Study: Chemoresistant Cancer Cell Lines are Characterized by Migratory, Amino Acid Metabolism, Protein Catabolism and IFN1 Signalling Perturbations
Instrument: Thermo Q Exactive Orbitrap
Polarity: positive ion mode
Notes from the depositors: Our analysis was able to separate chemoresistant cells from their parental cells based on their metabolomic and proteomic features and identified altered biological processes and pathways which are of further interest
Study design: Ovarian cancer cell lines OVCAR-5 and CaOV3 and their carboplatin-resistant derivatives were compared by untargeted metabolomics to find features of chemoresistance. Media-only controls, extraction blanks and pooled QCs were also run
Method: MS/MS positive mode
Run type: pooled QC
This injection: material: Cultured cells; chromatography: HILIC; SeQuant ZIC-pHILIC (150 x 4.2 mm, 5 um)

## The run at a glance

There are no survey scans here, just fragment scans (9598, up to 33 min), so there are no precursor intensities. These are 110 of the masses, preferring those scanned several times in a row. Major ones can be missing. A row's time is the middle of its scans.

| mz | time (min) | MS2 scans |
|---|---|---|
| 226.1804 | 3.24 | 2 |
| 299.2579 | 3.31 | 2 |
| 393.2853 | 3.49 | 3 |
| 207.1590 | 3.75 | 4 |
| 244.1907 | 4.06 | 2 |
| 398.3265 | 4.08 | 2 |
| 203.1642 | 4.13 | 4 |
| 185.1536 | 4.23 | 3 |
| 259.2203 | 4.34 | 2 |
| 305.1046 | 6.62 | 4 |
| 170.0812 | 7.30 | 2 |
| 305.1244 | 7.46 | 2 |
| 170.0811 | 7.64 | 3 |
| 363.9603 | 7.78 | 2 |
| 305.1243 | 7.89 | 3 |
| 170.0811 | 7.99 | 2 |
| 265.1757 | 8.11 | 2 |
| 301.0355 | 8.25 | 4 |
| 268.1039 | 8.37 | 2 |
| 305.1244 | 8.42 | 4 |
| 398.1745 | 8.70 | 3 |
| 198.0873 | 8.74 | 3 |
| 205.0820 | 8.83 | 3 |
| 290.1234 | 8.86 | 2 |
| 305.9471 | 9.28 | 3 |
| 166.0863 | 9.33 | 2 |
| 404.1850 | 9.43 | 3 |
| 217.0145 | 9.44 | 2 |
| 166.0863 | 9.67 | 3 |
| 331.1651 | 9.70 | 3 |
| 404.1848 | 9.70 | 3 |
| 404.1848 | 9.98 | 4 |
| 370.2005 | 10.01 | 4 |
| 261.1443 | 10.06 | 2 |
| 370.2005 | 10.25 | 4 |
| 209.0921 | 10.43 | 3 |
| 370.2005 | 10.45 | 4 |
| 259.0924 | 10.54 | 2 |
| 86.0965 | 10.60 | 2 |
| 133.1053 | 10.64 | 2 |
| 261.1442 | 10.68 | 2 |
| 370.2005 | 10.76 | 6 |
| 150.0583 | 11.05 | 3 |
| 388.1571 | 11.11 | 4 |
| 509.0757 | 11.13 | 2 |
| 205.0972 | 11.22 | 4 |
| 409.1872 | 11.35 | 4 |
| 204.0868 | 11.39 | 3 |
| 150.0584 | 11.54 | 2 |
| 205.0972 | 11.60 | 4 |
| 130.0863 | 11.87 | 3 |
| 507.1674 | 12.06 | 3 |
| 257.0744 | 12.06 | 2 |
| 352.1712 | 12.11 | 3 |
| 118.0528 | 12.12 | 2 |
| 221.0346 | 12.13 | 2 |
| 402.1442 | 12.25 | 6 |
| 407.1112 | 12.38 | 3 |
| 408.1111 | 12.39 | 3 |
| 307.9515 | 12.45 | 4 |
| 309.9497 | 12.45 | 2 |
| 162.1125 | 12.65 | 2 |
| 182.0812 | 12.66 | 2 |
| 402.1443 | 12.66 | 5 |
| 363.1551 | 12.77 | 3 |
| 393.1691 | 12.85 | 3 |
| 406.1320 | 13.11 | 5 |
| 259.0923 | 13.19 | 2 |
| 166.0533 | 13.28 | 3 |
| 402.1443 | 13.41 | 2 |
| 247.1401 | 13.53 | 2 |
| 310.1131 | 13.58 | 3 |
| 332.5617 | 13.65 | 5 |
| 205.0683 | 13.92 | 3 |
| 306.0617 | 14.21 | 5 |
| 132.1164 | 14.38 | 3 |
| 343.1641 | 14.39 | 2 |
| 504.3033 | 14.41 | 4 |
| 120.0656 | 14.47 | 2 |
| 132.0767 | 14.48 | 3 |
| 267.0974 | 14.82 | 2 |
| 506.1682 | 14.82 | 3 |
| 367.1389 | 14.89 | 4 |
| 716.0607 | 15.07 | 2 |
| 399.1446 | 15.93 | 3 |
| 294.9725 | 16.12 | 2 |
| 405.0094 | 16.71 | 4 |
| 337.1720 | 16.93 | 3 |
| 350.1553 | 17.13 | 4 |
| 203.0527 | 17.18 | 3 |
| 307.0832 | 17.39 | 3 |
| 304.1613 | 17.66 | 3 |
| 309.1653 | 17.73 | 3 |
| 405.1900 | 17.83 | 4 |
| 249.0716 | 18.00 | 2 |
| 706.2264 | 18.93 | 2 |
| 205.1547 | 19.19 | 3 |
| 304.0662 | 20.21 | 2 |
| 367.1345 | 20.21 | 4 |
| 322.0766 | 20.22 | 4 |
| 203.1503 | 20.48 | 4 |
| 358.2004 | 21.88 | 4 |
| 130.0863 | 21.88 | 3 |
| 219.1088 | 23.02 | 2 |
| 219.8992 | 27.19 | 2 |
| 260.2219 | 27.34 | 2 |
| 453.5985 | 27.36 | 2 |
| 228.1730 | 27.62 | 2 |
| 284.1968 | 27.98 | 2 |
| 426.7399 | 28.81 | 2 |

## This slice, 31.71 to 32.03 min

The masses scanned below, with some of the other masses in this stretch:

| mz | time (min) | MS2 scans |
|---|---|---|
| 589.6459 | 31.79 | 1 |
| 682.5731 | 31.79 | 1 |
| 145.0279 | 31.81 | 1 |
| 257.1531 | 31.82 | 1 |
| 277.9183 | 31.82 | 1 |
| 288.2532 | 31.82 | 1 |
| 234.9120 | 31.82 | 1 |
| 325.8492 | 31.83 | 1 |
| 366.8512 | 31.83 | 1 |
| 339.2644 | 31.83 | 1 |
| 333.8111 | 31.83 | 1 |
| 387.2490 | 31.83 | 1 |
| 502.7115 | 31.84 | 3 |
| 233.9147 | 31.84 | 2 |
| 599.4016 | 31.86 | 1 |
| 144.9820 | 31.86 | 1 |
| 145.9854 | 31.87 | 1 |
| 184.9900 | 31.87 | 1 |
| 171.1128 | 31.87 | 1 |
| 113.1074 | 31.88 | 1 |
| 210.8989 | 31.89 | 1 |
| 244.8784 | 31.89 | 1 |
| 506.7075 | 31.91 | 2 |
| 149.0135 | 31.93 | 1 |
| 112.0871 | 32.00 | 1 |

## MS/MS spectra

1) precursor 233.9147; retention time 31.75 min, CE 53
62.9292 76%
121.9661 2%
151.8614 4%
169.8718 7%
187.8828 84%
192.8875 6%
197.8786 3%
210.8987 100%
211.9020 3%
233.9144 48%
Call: Likely inorganic or metal-containing ion. Confidence 0.80.

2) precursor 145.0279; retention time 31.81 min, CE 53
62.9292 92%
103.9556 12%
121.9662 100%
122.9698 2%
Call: Likely inorganic or metal-containing ion. Confidence 0.80. The spectrum may be mixed.

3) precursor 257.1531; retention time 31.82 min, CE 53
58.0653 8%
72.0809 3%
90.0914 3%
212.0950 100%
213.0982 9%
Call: Neutral losses: C2H7N to 212.0950. Small ions: 58.0653 C3H8N+. No confident formula. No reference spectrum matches.

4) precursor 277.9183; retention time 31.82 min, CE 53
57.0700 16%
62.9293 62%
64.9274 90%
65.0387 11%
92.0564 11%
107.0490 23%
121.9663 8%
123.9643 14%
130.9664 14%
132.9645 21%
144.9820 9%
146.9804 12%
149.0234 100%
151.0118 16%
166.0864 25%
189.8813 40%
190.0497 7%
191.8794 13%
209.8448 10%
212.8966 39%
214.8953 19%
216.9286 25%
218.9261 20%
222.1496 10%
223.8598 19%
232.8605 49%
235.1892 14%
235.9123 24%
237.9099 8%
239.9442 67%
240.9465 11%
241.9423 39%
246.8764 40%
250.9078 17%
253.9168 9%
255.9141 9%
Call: Likely inorganic or metal-containing ion. Confidence 0.80.

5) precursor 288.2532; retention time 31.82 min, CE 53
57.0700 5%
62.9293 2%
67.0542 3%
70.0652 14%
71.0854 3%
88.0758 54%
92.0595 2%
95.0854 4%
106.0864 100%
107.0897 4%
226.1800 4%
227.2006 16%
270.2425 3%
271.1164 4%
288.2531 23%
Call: Lauryl diethanolamide, C16H33NO3, [M+H]+, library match (level 2). SMILES CCCCCCCCCCCC(=O)N(CCO)CCO Chain, branch and double-bond positions are not determined.
Peak formulas, by exact mass: m/z 57.0700 C4H9+ | m/z 67.0542 C5H7+ | m/z 70.0652 C4H8N+ | m/z 71.0854 C5H11+ | m/z 88.0758 C4H10NO+ | m/z 95.0854 C7H11+ | m/z 106.0864 C4H12NO2+ | m/z 227.2006 C14H27O2+ | m/z 270.2425 C16H32NO2+ | m/z 288.2531 C16H34NO3+ precursor

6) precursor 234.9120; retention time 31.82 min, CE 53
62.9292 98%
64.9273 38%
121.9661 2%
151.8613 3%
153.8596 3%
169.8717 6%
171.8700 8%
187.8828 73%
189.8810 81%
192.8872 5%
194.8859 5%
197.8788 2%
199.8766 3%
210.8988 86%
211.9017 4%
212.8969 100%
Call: Likely inorganic or metal-containing ion. Confidence 0.80. The spectrum may be mixed.

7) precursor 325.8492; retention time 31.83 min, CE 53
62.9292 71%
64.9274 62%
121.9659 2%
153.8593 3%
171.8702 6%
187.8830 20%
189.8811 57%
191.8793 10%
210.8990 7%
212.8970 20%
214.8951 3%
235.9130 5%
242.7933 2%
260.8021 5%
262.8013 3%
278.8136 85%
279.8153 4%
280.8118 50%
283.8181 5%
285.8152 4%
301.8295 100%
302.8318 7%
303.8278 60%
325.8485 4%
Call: Likely inorganic or metal-containing ion. Confidence 0.80.

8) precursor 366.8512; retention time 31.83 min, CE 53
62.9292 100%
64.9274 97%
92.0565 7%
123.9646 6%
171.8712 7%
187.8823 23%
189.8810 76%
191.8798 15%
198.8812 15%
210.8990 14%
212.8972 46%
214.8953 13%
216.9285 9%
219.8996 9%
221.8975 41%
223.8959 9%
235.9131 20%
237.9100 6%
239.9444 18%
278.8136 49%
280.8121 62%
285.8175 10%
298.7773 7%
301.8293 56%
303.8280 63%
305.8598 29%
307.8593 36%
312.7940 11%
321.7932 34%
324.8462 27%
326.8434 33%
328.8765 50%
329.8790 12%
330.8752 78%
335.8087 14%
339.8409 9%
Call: Likely inorganic or metal-containing ion. Confidence 0.80.

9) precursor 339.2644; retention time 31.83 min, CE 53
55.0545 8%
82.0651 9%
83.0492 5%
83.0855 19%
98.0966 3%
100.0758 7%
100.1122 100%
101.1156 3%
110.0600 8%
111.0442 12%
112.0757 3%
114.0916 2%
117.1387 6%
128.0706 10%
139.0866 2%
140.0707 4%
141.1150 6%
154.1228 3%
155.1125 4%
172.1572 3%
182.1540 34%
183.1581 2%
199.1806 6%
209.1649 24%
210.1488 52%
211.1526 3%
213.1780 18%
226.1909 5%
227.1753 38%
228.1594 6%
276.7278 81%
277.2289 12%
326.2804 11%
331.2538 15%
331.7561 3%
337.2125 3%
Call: Small ions: 128.0706 C6H10NO2+, 117.1387 C6H17N2+, 111.0442 C6H7O2+, 110.0600 C6H8NO+, 100.1122 C6H14N+, 100.0758 C5H10NO+, 83.0855 C6H11+, 83.0492 C5H7O+, 82.0651 C5H8N+, 55.0545 C4H7+. No confident formula. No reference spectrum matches.

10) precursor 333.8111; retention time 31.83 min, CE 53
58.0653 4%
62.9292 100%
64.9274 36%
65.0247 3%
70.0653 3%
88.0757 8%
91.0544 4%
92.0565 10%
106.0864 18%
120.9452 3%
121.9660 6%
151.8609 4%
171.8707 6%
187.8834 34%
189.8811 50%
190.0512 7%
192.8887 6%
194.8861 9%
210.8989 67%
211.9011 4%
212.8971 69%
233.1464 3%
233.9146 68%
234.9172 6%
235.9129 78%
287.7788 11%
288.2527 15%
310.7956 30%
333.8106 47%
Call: Likely inorganic or metal-containing ion. Confidence 0.80.

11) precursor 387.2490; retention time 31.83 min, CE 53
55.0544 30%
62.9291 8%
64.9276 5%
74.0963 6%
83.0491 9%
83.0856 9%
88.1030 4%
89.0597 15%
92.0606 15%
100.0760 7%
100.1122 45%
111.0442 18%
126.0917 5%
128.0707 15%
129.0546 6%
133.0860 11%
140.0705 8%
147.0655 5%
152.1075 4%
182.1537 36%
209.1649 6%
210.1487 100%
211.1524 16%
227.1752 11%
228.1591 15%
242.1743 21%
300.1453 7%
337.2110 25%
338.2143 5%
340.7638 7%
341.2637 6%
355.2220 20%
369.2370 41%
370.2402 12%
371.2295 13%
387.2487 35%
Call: Likely formula C19H34N2O6 ([M+H]+, ion C19H35N2O6+). Confidence 0.95.
Peak formulas, by exact mass: m/z 55.0544 C4H7+ | m/z 74.0963 C4H12N+ | m/z 83.0491 C5H7O+ | m/z 83.0856 C6H11+ | m/z 89.0597 C4H9O2+ | m/z 100.0760 C5H10NO+ | m/z 100.1122 C6H14N+ | m/z 111.0442 C6H7O2+ | m/z 126.0917 C7H12NO+ | m/z 128.0707 C6H10NO2+ | m/z 129.0546 C6H9O3+ | m/z 133.0860 C6H13O3+ | m/z 140.0705 C7H10NO2+ | m/z 147.0655 C6H11O4+ | m/z 152.1075 C9H14NO+ | m/z 182.1537 C11H20NO+ | m/z 209.1649 C12H21N2O+ | m/z 210.1487 C12H20NO2+ | m/z 227.1752 C12H23N2O2+ | m/z 228.1591 C12H22NO3+ | m/z 242.1743 C13H24NO3+ | m/z 300.1453 C14H22NO6+ | m/z 355.2220 C18H31N2O5+ | m/z 371.2295 C19H33NO6+• | m/z 387.2487 C19H35N2O6+ precursor

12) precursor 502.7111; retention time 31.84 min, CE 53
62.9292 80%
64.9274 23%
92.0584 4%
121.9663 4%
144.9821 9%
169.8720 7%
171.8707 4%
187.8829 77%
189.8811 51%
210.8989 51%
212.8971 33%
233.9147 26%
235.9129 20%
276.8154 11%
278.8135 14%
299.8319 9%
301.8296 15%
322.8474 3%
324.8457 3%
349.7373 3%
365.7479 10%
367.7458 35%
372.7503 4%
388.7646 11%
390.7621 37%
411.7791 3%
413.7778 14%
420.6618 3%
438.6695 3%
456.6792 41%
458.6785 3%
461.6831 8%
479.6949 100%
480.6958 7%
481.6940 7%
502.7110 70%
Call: Likely inorganic or metal-containing ion. Confidence 0.80.

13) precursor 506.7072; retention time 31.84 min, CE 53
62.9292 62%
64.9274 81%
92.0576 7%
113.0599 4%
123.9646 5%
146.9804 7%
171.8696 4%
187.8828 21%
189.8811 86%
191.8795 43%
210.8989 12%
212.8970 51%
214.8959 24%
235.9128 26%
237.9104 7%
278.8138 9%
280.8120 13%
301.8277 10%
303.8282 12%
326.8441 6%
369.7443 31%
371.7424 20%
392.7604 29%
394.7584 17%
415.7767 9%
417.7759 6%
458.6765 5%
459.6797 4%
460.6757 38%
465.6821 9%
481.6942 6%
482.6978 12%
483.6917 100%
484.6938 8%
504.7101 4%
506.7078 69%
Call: Likely inorganic or metal-containing ion. Confidence 0.80.

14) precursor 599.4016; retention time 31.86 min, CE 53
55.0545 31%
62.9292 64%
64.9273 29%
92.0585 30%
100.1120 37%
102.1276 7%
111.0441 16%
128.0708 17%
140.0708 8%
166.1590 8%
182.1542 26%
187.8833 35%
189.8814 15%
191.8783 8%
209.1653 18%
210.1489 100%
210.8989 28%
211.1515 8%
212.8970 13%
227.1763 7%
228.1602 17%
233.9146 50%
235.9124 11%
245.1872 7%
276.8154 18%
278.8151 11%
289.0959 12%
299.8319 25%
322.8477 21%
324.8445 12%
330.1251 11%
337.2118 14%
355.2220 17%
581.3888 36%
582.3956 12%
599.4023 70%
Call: Small ions: 166.1590 C11H20N+, 140.0708 C7H10NO2+, 128.0708 C6H10NO2+, 111.0441 C6H7O2+, 102.1276 C6H16N+, 100.1120 C6H14N+, 55.0545 C4H7+. No confident formula. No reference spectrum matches.

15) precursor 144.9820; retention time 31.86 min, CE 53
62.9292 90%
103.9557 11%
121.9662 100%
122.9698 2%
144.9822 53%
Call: Likely inorganic or metal-containing ion. Confidence 0.80.

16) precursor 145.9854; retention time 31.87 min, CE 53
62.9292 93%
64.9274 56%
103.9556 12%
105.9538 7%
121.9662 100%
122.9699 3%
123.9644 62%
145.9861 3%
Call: Likely inorganic or metal-containing ion. Confidence 0.80.

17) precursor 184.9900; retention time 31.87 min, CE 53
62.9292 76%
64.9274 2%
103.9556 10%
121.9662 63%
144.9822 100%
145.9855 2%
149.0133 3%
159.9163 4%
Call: Likely inorganic or metal-containing ion. Confidence 0.80.

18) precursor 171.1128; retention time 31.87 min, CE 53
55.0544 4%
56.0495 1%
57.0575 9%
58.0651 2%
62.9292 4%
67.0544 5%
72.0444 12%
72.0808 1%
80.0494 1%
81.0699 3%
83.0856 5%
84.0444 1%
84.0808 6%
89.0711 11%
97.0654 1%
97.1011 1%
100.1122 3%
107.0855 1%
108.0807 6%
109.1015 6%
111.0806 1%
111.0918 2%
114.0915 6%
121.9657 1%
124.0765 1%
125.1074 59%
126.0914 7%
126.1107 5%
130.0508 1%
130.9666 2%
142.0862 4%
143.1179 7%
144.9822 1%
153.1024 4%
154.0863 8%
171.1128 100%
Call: Composition C8H15N2O2+; not identified further. Confidence 0.99. Likely class: Carboxylic acids and derivatives.
Peak formulas, by exact mass: m/z 55.0544 C4H7+ | m/z 67.0544 C5H7+ | m/z 72.0444 C3H6NO+ | m/z 81.0699 C6H9+ | m/z 83.0856 C6H11+ | m/z 84.0808 C5H10N+ | m/z 89.0711 C3H9N2O+ | m/z 100.1122 C6H14N+ | m/z 108.0807 C7H10N+ | m/z 114.0915 C6H12NO+ | m/z 125.1074 C7H13N2+ | m/z 126.0914 C7H12NO+ | m/z 142.0862 C7H12NO2+ | m/z 143.1179 C7H15N2O+ | m/z 153.1024 C8H13N2O+ | m/z 154.0863 C8H12NO2+ | m/z 171.1128 C8H15N2O2+ precursor

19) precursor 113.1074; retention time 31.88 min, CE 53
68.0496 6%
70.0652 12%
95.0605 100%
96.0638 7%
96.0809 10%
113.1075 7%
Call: Tentative composition C6H13N2+. This spectrum alone may not be enough to confirm it. Some main peaks are unassigned, so the spectrum may be mixed.

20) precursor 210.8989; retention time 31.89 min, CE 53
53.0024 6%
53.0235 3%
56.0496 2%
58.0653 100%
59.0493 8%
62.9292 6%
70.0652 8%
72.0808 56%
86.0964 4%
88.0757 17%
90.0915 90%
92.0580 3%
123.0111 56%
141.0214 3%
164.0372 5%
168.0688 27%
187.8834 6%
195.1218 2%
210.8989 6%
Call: No confident formula. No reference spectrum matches.

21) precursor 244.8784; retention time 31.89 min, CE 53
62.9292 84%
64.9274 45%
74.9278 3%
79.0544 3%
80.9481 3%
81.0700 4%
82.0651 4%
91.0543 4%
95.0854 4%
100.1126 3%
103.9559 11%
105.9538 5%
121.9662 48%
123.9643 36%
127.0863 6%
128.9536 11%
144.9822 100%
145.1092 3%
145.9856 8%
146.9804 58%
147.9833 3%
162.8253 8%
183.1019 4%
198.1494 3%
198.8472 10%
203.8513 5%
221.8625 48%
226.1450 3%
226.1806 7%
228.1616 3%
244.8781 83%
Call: Likely inorganic or metal-containing ion. Confidence 0.80.

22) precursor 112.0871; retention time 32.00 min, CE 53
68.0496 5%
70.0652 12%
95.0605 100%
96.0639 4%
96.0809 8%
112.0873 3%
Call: Composition C5H10N3+; not identified further. Confidence 1.00.
Peak formulas, by exact mass: m/z 68.0496 C4H6N+ | m/z 70.0652 C4H8N+ | m/z 95.0605 C5H7N2+ | m/z 112.0873 C5H10N3+ precursor

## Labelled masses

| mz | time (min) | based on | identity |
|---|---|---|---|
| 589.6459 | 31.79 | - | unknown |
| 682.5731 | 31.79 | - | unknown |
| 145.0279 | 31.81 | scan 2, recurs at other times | probably an inorganic or metal-containing ion (perhaps background, or a peak's tail) |
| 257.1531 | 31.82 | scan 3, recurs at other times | unknown (perhaps background, or a peak's tail) |
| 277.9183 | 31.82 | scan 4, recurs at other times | probably an inorganic or metal-containing ion (perhaps background, or a peak's tail) |
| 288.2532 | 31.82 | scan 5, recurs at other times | putatively Lauryl diethanolamide or an isomer, C16H33NO3 [M+H]+, usually a lab contaminant (perhaps background, or a peak's tail) |
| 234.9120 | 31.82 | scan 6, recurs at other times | probably an inorganic or metal-containing ion (perhaps background, or a peak's tail) |
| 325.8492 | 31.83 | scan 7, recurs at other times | probably an inorganic or metal-containing ion (perhaps background, or a peak's tail) |
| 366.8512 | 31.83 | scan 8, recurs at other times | probably an inorganic or metal-containing ion (perhaps background, or a peak's tail) |
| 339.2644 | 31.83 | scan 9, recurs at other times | unknown (perhaps background, or a peak's tail) |
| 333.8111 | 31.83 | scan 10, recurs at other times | probably an inorganic or metal-containing ion (perhaps background, or a peak's tail) |
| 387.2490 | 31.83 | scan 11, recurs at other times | probably C19H34N2O6 [M+H]+ (perhaps background, or a peak's tail) |
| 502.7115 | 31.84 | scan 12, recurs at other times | probably an inorganic or metal-containing ion (perhaps background, or a peak's tail) |
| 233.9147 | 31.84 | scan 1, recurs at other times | probably an inorganic or metal-containing ion (perhaps background, or a peak's tail) |
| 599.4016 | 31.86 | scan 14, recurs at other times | unknown (perhaps background, or a peak's tail) |
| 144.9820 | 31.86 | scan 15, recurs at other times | probably an inorganic or metal-containing ion (perhaps background, or a peak's tail) |
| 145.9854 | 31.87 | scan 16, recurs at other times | probably an inorganic or metal-containing ion (perhaps background, or a peak's tail) |
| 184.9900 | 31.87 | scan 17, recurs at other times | probably an inorganic or metal-containing ion (perhaps background, or a peak's tail) |
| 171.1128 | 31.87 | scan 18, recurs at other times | C8H15N2O2+ (perhaps background, or a peak's tail) |
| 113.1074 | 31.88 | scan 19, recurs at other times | tentatively C6H13N2+ (the spectrum may be mixed) (perhaps background, or a peak's tail) |
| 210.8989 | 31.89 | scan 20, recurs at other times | unknown (perhaps background, or a peak's tail) |
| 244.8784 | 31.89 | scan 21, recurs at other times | probably an inorganic or metal-containing ion (perhaps background, or a peak's tail) |
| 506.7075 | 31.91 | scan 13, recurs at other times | probably an inorganic or metal-containing ion (perhaps background, or a peak's tail) |
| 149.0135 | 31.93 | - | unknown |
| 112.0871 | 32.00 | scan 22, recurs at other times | C5H10N3+ (perhaps background, or a peak's tail) |